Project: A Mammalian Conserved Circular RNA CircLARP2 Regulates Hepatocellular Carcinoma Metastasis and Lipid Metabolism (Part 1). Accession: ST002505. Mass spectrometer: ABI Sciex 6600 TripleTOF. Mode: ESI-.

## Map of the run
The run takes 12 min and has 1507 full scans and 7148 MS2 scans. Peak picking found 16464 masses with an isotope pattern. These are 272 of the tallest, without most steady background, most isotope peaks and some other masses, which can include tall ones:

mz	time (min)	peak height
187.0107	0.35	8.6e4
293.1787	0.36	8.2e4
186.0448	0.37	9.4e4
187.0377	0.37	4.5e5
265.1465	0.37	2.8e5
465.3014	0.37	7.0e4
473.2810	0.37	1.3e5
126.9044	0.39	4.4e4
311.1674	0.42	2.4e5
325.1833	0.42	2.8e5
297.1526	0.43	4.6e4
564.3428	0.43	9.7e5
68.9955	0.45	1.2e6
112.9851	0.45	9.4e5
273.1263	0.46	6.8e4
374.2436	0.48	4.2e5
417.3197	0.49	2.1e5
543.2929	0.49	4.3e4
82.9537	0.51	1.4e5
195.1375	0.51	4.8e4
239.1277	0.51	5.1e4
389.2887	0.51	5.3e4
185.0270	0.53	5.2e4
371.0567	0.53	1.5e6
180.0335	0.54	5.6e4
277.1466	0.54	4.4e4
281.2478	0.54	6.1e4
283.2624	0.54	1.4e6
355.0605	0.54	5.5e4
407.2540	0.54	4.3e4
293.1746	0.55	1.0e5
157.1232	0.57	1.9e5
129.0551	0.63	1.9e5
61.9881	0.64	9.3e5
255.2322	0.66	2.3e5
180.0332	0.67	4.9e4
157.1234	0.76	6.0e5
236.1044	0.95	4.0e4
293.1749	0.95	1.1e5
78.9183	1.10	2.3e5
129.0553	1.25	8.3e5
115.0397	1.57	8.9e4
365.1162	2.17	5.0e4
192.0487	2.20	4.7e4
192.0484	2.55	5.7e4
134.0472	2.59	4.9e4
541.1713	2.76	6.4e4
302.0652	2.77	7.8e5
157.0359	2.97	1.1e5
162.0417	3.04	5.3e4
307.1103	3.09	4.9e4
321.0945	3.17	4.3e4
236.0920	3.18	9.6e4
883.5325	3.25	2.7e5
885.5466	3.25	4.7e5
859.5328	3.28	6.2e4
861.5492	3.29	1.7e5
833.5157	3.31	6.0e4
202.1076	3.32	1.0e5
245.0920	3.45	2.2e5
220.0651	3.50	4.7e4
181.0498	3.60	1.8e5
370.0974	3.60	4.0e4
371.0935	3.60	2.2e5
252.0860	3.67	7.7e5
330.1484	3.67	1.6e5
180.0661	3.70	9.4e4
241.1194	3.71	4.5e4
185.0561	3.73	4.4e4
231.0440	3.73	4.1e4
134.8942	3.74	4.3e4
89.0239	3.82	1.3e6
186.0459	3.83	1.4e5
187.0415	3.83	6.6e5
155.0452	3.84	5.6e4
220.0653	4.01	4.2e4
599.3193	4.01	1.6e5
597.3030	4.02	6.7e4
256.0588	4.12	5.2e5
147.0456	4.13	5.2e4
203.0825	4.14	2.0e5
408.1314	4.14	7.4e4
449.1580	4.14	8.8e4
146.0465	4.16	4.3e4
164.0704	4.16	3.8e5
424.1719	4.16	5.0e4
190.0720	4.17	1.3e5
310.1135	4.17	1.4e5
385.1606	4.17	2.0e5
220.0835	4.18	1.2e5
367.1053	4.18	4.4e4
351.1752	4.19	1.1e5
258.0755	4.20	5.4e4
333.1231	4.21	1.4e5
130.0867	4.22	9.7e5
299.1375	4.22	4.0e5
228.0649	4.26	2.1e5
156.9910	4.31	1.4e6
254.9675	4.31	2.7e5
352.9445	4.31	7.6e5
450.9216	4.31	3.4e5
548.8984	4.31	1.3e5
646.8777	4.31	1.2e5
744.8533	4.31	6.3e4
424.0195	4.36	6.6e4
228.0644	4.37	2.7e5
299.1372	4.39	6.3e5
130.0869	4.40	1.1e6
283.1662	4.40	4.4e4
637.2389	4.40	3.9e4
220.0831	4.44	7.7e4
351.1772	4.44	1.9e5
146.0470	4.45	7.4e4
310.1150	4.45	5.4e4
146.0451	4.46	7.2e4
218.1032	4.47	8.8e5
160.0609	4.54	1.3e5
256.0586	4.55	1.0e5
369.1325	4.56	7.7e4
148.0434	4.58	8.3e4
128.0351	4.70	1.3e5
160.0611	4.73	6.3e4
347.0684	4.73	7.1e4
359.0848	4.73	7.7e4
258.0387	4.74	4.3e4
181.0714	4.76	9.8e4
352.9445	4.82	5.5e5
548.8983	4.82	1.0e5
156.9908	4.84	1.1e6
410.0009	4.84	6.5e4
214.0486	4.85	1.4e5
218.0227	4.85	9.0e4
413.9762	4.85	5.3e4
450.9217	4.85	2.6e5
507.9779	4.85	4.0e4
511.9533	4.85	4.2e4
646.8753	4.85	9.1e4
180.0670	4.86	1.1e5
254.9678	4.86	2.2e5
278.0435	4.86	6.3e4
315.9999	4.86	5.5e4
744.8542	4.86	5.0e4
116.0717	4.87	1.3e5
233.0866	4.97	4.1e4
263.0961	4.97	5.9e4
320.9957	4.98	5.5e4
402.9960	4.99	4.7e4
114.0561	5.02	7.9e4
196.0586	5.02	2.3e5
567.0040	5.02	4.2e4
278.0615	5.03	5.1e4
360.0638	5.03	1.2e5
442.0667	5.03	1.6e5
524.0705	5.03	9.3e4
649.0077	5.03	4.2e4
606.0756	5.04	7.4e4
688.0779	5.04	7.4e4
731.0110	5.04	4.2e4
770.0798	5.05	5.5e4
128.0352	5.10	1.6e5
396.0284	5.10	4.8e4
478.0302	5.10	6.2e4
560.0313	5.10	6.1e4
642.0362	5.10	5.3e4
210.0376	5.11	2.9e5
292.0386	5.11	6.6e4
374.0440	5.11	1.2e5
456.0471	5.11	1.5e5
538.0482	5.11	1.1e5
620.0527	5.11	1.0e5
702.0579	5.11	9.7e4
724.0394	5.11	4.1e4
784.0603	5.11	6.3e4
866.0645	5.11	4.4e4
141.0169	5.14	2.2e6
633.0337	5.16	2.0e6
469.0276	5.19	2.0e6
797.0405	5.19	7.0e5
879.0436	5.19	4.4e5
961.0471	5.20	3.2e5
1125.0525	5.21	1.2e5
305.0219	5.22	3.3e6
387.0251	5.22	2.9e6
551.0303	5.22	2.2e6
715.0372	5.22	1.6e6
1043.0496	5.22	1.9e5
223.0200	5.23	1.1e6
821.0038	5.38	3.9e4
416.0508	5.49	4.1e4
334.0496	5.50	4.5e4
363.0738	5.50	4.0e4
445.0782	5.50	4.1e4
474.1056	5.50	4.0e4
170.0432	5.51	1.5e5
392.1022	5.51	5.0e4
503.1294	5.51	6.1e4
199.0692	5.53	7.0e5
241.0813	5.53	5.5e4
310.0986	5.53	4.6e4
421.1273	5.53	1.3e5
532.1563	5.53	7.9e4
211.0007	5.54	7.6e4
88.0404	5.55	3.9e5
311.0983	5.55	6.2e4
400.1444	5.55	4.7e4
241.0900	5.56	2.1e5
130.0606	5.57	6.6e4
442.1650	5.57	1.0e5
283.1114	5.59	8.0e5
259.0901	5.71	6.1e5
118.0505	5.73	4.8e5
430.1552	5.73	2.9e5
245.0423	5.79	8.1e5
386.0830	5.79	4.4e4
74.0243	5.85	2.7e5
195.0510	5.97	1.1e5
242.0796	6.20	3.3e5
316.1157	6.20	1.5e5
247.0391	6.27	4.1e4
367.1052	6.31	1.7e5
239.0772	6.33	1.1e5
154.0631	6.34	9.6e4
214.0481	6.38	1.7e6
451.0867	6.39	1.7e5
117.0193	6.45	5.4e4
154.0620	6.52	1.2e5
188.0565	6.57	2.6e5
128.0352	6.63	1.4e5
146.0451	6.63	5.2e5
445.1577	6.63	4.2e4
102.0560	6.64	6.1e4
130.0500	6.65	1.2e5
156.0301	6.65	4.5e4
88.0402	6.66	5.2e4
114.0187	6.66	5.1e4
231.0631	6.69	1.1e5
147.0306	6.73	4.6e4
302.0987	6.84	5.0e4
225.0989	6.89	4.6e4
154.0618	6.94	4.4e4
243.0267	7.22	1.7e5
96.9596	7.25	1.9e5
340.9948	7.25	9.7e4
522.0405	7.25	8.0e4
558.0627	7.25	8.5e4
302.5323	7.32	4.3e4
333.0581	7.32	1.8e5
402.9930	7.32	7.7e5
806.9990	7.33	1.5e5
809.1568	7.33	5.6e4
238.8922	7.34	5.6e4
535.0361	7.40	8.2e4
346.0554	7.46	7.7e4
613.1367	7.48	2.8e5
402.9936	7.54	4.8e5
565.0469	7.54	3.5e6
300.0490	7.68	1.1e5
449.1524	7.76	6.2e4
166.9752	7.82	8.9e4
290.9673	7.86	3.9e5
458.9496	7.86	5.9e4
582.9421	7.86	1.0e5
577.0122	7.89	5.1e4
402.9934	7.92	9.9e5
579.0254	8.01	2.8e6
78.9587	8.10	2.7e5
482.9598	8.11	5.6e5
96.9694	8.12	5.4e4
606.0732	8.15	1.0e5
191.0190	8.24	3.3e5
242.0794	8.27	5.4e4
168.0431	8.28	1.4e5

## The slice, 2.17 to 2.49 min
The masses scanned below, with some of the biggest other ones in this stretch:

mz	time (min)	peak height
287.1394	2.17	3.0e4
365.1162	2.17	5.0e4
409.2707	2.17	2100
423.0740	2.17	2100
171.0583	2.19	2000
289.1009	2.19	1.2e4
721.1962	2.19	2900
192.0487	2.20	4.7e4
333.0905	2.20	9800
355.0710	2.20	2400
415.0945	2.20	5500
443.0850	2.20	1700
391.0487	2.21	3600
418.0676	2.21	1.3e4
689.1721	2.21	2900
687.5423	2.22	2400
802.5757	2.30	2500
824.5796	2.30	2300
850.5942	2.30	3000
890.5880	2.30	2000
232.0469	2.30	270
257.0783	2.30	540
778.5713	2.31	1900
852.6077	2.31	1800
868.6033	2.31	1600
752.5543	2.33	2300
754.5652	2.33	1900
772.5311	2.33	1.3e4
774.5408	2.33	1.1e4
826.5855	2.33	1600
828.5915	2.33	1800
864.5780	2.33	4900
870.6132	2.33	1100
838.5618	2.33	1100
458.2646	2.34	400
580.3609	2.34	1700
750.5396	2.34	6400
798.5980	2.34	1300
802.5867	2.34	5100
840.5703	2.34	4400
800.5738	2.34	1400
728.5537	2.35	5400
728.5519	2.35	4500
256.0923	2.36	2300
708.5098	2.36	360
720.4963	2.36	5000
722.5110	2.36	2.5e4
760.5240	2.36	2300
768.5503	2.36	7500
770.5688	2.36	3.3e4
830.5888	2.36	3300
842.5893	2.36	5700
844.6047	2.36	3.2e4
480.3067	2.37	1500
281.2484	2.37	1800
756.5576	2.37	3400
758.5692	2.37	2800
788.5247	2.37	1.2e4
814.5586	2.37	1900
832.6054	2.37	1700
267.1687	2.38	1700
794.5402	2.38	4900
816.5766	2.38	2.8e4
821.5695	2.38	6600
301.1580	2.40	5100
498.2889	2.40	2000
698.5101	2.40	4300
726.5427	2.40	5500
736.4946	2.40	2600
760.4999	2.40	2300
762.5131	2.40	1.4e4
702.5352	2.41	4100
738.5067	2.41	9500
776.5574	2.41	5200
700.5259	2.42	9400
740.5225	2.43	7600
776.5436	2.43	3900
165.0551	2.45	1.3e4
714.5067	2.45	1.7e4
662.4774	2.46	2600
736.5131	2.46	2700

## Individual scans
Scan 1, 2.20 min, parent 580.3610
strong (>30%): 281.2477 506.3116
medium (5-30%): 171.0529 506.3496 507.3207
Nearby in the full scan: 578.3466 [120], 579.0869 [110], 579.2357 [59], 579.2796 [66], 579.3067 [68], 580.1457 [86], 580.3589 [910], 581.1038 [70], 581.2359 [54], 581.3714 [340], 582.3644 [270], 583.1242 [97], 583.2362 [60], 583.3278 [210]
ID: Tentative composition C28H55NO9P-. Much of the strong signal is not assigned to this ion.

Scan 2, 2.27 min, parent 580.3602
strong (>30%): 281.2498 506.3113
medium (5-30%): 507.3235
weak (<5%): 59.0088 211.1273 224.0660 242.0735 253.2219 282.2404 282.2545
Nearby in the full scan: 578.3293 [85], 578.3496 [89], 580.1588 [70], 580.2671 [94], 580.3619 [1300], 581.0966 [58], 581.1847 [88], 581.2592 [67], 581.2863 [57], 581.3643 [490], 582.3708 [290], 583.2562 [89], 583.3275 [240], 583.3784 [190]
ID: A weak lead: LPC 18:1, C26H52NO7P, [M+CH3COO]-. (p = 0.58)

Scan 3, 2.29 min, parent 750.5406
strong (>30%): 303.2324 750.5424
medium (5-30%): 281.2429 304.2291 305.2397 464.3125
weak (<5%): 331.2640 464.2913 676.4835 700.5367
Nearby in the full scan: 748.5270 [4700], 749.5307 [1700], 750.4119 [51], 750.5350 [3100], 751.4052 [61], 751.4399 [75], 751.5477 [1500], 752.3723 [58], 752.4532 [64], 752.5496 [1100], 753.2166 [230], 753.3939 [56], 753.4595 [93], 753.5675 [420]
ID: Assigned product ions: 464.3125 C23H47NO6P-, 464.2913 C26H43NO4P-, 331.2640 C22H35O2-, 304.2291 C19H30NO2-, 303.2324 C20H31O2-. Tentative composition C43H77NO7P-. (p = 0.72) Class: Glycerophospholipids.

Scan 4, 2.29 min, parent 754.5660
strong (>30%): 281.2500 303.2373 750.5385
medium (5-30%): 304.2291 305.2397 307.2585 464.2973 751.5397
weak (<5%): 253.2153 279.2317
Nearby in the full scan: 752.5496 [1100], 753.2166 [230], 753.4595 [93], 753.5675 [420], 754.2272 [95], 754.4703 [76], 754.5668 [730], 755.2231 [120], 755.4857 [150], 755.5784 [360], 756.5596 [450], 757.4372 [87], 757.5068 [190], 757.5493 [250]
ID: Tentative composition C43H79NO7P-. What was isolated is the M+2 isotope of that ion.

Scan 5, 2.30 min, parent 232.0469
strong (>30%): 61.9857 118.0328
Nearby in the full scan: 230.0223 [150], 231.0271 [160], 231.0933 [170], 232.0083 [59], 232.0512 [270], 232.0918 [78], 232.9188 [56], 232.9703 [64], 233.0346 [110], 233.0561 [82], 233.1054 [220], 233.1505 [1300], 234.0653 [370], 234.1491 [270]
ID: Tentative composition C9H6N5O3-. A better scan would help confirm this. Much of the strong signal is not assigned to this ion.

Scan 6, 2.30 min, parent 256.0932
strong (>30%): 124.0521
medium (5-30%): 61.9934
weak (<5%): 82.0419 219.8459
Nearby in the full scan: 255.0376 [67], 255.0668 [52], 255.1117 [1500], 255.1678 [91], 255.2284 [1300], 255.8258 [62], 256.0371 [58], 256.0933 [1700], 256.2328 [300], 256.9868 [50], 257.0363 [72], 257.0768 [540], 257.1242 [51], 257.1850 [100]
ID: Losses from the precursor: C5H8O4 to 124.0521. Likely formula C10H15N3O5 ([M-H]-, ion C10H14N3O5-). A better scan would help confirm this. (p = 0.70)

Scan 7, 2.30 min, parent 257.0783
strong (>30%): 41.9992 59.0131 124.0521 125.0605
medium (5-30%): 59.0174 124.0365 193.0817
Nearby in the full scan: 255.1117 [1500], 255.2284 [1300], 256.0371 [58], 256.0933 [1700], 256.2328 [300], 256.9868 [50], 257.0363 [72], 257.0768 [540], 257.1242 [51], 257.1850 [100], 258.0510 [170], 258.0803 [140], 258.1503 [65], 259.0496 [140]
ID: Tentative formulas, best first: C10H13N2O6- 0.84. Top candidate: [M-H]- of C10H14N2O6. Assuming C10H13N2O6-: assigned ions: 125.0605 C7H9O2-, 59.0131 C2H3O2-, 41.9992 CNO-. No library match.

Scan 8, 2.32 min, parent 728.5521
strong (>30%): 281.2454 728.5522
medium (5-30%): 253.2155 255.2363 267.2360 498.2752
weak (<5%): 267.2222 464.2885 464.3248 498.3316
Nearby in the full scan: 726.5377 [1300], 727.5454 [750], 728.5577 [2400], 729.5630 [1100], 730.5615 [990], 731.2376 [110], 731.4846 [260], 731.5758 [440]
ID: Likely formula C41H80NO7P ([M-H]-, ion C41H79NO7P-). A better scan would help confirm this. (p = 0.86)

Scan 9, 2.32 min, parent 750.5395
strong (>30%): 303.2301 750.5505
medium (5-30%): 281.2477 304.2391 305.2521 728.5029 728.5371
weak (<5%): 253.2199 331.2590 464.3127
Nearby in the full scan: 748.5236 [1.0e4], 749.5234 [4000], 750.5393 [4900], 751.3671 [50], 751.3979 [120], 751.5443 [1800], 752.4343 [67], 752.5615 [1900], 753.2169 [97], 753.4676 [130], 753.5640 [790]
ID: Elutes with scan 8, and the two masses fit one molecule, C41H80NO7P, as [M-H]- there and [M+Na-2H]- here. Without that clue: Assigned ions: 303.2301 C20H31O2-, 281.2477 C18H33O2-. Likely formula C43H78NO7P ([M-H]-, ion C43H77NO7P-). (p = 0.82) Class: Glycerophospholipids.

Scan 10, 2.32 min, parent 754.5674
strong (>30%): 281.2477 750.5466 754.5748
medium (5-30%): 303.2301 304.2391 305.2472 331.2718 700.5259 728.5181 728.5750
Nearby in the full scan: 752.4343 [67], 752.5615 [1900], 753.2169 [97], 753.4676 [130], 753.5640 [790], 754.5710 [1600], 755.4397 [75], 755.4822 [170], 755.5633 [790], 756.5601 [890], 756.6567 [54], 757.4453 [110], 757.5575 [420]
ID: Tentative composition C43H81NO7P-. This spectrum alone may not be enough to confirm it. (p = 0.69)

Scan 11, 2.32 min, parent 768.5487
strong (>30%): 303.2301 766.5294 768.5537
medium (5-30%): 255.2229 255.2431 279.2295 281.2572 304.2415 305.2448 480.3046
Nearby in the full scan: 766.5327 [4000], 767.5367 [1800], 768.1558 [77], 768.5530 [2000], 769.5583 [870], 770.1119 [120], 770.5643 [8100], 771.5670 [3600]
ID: Composition C43H79NO8P-; not identified further. A better scan would help confirm this.

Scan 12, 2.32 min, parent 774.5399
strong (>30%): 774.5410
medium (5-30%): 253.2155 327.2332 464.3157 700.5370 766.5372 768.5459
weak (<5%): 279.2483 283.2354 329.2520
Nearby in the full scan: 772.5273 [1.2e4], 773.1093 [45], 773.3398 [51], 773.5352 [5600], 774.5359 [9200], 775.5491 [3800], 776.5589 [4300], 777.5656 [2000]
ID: Losses from the precursor: C2H2O3 to 700.5370. Composition C45H77NO7P-; not identified further. (p = 0.97) Class: Glycerophospholipids. A better scan would help confirm this.

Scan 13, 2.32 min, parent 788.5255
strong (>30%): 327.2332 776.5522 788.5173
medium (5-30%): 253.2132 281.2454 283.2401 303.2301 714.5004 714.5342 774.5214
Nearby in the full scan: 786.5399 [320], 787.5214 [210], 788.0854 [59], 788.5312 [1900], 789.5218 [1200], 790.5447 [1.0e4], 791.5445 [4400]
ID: Tentative composition C43H76NNaO8P-. Another ion of the same compound would help confirm this.

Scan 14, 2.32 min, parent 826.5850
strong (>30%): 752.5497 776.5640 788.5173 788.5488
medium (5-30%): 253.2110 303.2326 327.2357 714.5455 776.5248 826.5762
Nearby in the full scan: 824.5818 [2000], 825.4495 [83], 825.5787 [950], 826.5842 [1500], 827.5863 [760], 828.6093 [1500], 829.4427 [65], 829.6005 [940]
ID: Tentative composition C46H83NO9P-. What was isolated is the M+2 isotope of that ion.

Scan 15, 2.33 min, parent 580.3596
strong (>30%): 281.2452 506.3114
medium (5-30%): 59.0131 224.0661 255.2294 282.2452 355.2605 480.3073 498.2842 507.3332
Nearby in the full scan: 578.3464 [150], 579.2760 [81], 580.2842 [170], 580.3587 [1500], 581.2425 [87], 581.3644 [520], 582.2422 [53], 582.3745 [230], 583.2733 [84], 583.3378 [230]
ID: Fragments: 480.3073 C23H47NO7P-, 355.2605 C17H40O5P-, 282.2452 C17H32NO2-, 59.0131 C2H3O2-. Tentative composition C28H55NO9P-. Much of the strong signal is not assigned to this ion.

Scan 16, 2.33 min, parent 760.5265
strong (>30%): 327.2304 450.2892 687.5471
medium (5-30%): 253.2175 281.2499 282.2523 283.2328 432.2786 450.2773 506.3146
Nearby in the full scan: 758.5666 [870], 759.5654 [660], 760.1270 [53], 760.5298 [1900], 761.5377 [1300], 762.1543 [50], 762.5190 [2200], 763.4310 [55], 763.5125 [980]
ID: Tentative composition C44H75NO7P-.

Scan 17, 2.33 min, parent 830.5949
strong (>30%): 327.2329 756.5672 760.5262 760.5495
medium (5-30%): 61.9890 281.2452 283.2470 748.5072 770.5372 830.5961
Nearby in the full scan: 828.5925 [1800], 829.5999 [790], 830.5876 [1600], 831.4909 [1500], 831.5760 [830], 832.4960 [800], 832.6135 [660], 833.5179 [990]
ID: Composition C45H85NO10P-; not identified further. (p = 0.96) Class: Glycerophospholipids. A better scan would help confirm this.

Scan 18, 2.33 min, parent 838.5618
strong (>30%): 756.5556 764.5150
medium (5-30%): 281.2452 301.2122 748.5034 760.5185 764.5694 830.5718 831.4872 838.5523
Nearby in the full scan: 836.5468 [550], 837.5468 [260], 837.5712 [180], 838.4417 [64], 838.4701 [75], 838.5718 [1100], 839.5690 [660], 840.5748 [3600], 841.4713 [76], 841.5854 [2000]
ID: Losses from the precursor: C6H6 to 760.5185. Tentative composition C44H82NNaO10P-. Another ion of the same compound would help confirm this. (p = 0.86)

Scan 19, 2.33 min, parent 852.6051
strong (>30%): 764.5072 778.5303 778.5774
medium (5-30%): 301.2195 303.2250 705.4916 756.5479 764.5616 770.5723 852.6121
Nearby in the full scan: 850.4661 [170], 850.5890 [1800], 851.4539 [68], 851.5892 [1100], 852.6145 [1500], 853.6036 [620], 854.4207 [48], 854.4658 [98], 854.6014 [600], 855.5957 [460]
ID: A weak lead: PC O-38:6, C46H82NO7P, [M+CH3COO]-. What was isolated is the M+2 isotope of that ion. (p = 0.64)

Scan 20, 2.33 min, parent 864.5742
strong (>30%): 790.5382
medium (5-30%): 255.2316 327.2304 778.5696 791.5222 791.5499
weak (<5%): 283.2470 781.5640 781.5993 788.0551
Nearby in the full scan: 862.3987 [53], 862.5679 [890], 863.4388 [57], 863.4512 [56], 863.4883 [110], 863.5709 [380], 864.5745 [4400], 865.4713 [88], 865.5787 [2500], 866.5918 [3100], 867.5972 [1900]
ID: Assigned ions: 791.5222 C45H76O9P-, 255.2316 C16H31O2-. Likely the lipid PC 38:6 (C46H80NO8P, [M+CH3COO]-). (p = 0.78)

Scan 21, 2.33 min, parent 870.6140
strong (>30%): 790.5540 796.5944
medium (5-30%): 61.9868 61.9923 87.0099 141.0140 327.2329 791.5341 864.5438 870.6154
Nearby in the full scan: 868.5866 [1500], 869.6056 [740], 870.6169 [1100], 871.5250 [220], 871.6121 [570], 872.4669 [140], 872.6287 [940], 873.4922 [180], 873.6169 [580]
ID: A weak lead: PC 38:3, C46H86NO8P, [M+CH3COO]-. A better scan would help confirm this. (p = 0.69)

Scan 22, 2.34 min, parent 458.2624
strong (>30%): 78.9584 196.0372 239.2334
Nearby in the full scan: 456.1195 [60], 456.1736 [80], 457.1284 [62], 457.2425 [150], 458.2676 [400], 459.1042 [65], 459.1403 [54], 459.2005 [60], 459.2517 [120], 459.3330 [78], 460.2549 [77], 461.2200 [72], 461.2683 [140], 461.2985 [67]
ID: Likely the lipid LPE O-16:1 (C21H44NO6P, [M+Na-2H]-). Another ion of the same compound would help confirm this. (p = 0.77)

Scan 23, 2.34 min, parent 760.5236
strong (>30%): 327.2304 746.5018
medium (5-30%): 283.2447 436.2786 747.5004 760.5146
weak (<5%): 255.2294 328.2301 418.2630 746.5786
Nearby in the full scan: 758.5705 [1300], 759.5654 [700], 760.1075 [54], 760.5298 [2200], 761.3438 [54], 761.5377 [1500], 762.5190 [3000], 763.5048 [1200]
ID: Elutes with scan 17, which has this ion among its fragments, so it may be a piece broken off in the ion source. From this scan alone: Tentative composition C44H75NO7P-. A better scan would help confirm this. Much of the strong signal is not assigned to this ion.

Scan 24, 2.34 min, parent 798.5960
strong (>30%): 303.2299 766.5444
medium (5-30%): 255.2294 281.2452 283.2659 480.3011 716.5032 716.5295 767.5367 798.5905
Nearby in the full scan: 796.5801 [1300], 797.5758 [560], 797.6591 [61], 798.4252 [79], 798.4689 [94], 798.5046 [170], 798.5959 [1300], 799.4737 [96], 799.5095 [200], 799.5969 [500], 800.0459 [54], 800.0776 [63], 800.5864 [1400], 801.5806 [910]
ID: Tentative composition C45H85NO8P-. A better scan would help confirm this. (p = 0.86).
Candidates for C45H86NO8P [M-H]-, with the chance of each: CCCCCCC=CCCCCCCCCCCCC(=O)OC(COC(=O)CCCCCCCCCC=CCCCCCC)COP(=O)(O)OCCN(C)C: 8% | CCCCCCC=CCCCCCCCCCCCC(=O)OC(COC(=O)CCCCCCCC=CCCCCCCCC)COP(=O)(O)OCCN(C)C: 6% | Pe-nme2(20:1(11Z)/18:1(11Z)), CCCCCCC=CCCCCCCCCCC(=O)OC(COC(=O)CCCCCCCCCC=CCCCCCCCC)COP(=O)(O)OCCN(C)C: 3% | CCCCCCC=CCCCCCCCCCC(=O)OCC(COP(=O)(O)OCCN(C)C)OC(=O)CCCCCCCCCC=CCCCCCCCC: 3% | CCCCCCCCCCCC=CCCCCC(=O)OC(COC=CCCCCCCCCCCCC)COP(=O)(O)OCCNC(=O)CCCCCCC: 3% | none of these: 77%

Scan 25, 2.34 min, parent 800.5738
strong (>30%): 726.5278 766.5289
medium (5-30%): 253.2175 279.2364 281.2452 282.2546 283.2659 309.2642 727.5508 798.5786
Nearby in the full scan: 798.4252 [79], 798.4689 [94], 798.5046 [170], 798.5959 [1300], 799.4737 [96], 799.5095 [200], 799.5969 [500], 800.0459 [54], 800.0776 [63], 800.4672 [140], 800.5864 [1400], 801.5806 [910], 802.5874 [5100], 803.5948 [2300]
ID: Tentative composition C44H83NO9P-. A better scan would help confirm this.

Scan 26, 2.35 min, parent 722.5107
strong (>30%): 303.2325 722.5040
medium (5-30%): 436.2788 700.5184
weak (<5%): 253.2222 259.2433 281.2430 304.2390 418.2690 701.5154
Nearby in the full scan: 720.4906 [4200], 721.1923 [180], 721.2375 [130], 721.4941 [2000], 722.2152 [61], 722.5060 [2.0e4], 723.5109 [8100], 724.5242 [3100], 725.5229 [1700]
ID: Likely formula C41H74NO7P ([M-H]-, ion C41H73NO7P-). (p = 0.98) Class: Glycerophospholipids.

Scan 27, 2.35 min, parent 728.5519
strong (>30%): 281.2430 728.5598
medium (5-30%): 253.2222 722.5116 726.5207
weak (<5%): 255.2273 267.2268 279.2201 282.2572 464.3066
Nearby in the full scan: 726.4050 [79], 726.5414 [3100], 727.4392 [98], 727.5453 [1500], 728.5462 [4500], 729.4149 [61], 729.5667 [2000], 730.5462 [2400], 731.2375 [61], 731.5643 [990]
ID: Likely formula C41H80NO7P ([M-H]-, ion C41H79NO7P-). A better scan would help confirm this. (p = 0.86)

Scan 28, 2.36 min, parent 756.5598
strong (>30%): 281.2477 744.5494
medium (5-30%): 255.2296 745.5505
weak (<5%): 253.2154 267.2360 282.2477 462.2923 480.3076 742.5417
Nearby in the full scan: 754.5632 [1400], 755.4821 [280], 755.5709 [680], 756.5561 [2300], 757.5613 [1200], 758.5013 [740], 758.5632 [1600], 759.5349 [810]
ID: Tentative composition C42H79NO8P-.

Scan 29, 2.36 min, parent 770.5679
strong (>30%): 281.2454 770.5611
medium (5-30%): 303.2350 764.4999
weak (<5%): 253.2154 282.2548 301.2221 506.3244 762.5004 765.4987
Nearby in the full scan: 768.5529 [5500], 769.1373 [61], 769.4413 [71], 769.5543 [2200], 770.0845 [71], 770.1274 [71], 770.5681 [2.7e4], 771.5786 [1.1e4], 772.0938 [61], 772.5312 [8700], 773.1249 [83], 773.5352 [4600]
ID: Comes out with scan 17, and together they fit one molecule, C43H82NO8P, as [M+CH3COO]- there and [M-H]- here. So this ion is probably C43H81NO8P-.

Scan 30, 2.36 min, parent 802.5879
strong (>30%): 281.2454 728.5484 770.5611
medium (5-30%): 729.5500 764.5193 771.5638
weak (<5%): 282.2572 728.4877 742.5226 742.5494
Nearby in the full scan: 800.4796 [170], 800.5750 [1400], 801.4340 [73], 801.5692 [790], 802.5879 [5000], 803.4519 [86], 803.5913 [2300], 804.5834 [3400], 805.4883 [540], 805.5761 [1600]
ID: Losses from the precursor: CH4O to 770.5611. Tentative composition C44H85NO9P-. A better scan would help confirm this. Much of the strong signal is not assigned to this ion.

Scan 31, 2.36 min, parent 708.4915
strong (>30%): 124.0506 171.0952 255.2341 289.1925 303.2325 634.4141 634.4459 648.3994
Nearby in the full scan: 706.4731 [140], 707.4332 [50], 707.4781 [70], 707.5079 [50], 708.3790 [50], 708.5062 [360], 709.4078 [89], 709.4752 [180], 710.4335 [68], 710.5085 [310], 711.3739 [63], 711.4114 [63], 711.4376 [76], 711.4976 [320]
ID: Tentative composition C38H72NNaO7P-.

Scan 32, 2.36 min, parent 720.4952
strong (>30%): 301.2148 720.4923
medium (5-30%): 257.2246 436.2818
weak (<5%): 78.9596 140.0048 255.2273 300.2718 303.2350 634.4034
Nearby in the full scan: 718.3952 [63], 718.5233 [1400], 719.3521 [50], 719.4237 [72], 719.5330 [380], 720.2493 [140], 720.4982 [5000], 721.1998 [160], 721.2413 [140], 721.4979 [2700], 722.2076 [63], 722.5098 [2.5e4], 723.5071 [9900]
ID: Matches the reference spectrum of PE O-36:6: C41H72NO7P, ion [M-H]-. Class: ether phosphatidylethanolamine.

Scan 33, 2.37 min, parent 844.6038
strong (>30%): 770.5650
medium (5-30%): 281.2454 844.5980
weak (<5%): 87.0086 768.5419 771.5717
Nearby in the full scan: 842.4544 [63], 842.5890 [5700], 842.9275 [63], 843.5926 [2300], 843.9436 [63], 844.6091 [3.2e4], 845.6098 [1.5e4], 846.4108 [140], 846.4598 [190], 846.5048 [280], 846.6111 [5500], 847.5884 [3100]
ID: Likely the lipid PC 36:2 (C44H84NO8P, [M+CH3COO]-). (p = 0.88)

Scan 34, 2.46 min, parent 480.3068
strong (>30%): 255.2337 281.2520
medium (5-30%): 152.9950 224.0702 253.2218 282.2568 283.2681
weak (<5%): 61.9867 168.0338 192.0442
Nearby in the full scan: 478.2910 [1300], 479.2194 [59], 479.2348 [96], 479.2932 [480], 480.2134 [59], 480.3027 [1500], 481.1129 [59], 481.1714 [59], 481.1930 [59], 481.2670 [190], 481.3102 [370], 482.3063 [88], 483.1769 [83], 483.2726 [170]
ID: Assigned ions: 255.2337 C16H31O2-, 152.9950 C3H6O5P-. Likely formula C23H48NO7P ([M-H]-, ion C23H47NO7P-). (p = 0.91). Class: Glycerophospholipids.
Candidates for C23H48NO7P [M-H]-, with the chance of each: CCCCCCCCCCCCCCCC(=O)OCC(O)COP(=O)(O)OCCN(C)C: 19% | CCCCCCCCCCCCCCCC(=O)OC(COCC)COP(=O)(O)OCCN: 3% | none of these: 78%

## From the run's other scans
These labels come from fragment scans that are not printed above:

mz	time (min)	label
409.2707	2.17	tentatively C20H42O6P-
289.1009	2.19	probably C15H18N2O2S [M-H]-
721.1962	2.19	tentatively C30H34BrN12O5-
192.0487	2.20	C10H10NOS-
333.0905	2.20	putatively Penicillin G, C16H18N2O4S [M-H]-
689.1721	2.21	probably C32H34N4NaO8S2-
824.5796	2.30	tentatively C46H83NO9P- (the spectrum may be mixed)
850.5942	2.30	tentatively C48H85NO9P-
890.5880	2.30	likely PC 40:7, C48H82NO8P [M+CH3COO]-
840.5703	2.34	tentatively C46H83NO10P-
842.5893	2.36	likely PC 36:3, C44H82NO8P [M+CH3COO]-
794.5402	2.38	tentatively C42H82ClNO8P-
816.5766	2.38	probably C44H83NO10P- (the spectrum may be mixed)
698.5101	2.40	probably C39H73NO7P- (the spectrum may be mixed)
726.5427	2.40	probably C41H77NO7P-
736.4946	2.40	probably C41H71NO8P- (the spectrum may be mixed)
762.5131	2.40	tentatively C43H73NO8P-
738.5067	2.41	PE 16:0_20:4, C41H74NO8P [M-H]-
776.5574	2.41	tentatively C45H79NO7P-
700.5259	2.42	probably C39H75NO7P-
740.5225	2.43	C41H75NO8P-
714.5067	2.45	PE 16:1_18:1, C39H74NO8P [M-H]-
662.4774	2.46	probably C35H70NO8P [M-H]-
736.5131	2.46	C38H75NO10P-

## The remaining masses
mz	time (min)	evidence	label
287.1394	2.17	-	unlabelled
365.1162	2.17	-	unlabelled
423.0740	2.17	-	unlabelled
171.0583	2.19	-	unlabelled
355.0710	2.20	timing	probably [M+Na-2H]- of the molecule that gives 333.0905 (putatively Penicillin G)
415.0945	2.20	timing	probably [M-H+CH3COONa]- of the molecule that gives 333.0905 (putatively Penicillin G)
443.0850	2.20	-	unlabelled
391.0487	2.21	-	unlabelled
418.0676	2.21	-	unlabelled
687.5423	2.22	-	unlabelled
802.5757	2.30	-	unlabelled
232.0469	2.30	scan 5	tentatively C9H6N5O3- (the spectrum may be mixed)
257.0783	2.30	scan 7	unlabelled
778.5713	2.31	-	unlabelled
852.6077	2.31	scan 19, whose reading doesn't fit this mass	unlabelled
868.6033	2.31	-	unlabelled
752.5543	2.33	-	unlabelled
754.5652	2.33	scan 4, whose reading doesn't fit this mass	unlabelled
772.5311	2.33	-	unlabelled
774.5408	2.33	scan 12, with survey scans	probably an isotope peak of 772.5311, and not the ion that its scan alone suggests
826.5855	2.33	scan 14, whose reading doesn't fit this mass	unlabelled
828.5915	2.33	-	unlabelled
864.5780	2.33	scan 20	likely PC 38:6, C46H80NO8P [M+CH3COO]-
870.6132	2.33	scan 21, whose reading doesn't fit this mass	unlabelled
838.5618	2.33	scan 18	tentatively C44H82NNaO10P-
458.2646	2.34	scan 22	likely LPE O-16:1, C21H44NO6P [M+Na-2H]-
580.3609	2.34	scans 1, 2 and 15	tentatively LPC 18:1, C26H52NO7P [M+CH3COO]-
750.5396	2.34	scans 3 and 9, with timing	probably C43H78NO7P [M-H]-, though it may just be [M+Na-2H]- of the molecule that gives 728.5537 (C41H80NO7P)
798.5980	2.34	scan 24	tentatively C45H85NO8P-
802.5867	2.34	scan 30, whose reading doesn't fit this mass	unlabelled
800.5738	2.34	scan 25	tentatively C44H83NO9P-
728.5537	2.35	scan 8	probably C41H80NO7P [M-H]-
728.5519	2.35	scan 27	probably C41H80NO7P [M-H]-
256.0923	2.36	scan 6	probably C10H15N3O5 [M-H]-
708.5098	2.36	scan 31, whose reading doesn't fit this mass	unlabelled
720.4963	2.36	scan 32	putatively PE O-36:6, C41H72NO7P [M-H]-
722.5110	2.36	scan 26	probably C41H74NO7P [M-H]-
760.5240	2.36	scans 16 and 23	tentatively C44H75NO7P-
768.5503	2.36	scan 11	probably C43H79NO8P-, which with 814.5586 fits [M-H]- of C43H80NO8P
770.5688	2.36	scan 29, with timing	C43H81NO8P-, probably an in-source fragment of the molecule that gives 844.6047 (likely PC 36:2)
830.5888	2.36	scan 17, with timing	probably [M+HCOO]- of the molecule that gives 844.6047 (likely PC 36:2)
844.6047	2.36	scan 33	likely PC 36:2, C44H84NO8P [M+CH3COO]-
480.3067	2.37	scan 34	probably C23H48NO7P [M-H]-
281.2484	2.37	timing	probably an in-source fragment of the molecule that gives 756.5576 (tentatively C42H79NO8P-)
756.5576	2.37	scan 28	tentatively C42H79NO8P-
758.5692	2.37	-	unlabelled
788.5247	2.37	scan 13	tentatively C43H76NNaO8P-
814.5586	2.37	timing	probably [M+HCOO]- of the molecule that gives 768.5503 (C43H80NO8P)
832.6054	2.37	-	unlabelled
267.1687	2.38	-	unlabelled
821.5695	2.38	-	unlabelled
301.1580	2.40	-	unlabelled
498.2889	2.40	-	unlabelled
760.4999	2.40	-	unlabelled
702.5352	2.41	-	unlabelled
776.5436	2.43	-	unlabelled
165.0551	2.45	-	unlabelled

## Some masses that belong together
- At 2.20 min, 3 masses probably come from one molecule, putatively Penicillin G (C16H18N2O4S): 333.0905 [M-H]-, 355.0710 [M+Na-2H]- and 415.0945 [M-H+CH3COONa]-.
- At 2.36 min, 3 masses probably come from one molecule, likely PC 36:2 (C44H84NO8P): 844.6047 [M+CH3COO]-, 830.5888 [M+HCOO]- and 770.5688 fragment.
- At 2.36 min, 2 masses probably come from one molecule, C43H80NO8P: 768.5503 [M-H]- and 814.5586 [M+HCOO]-.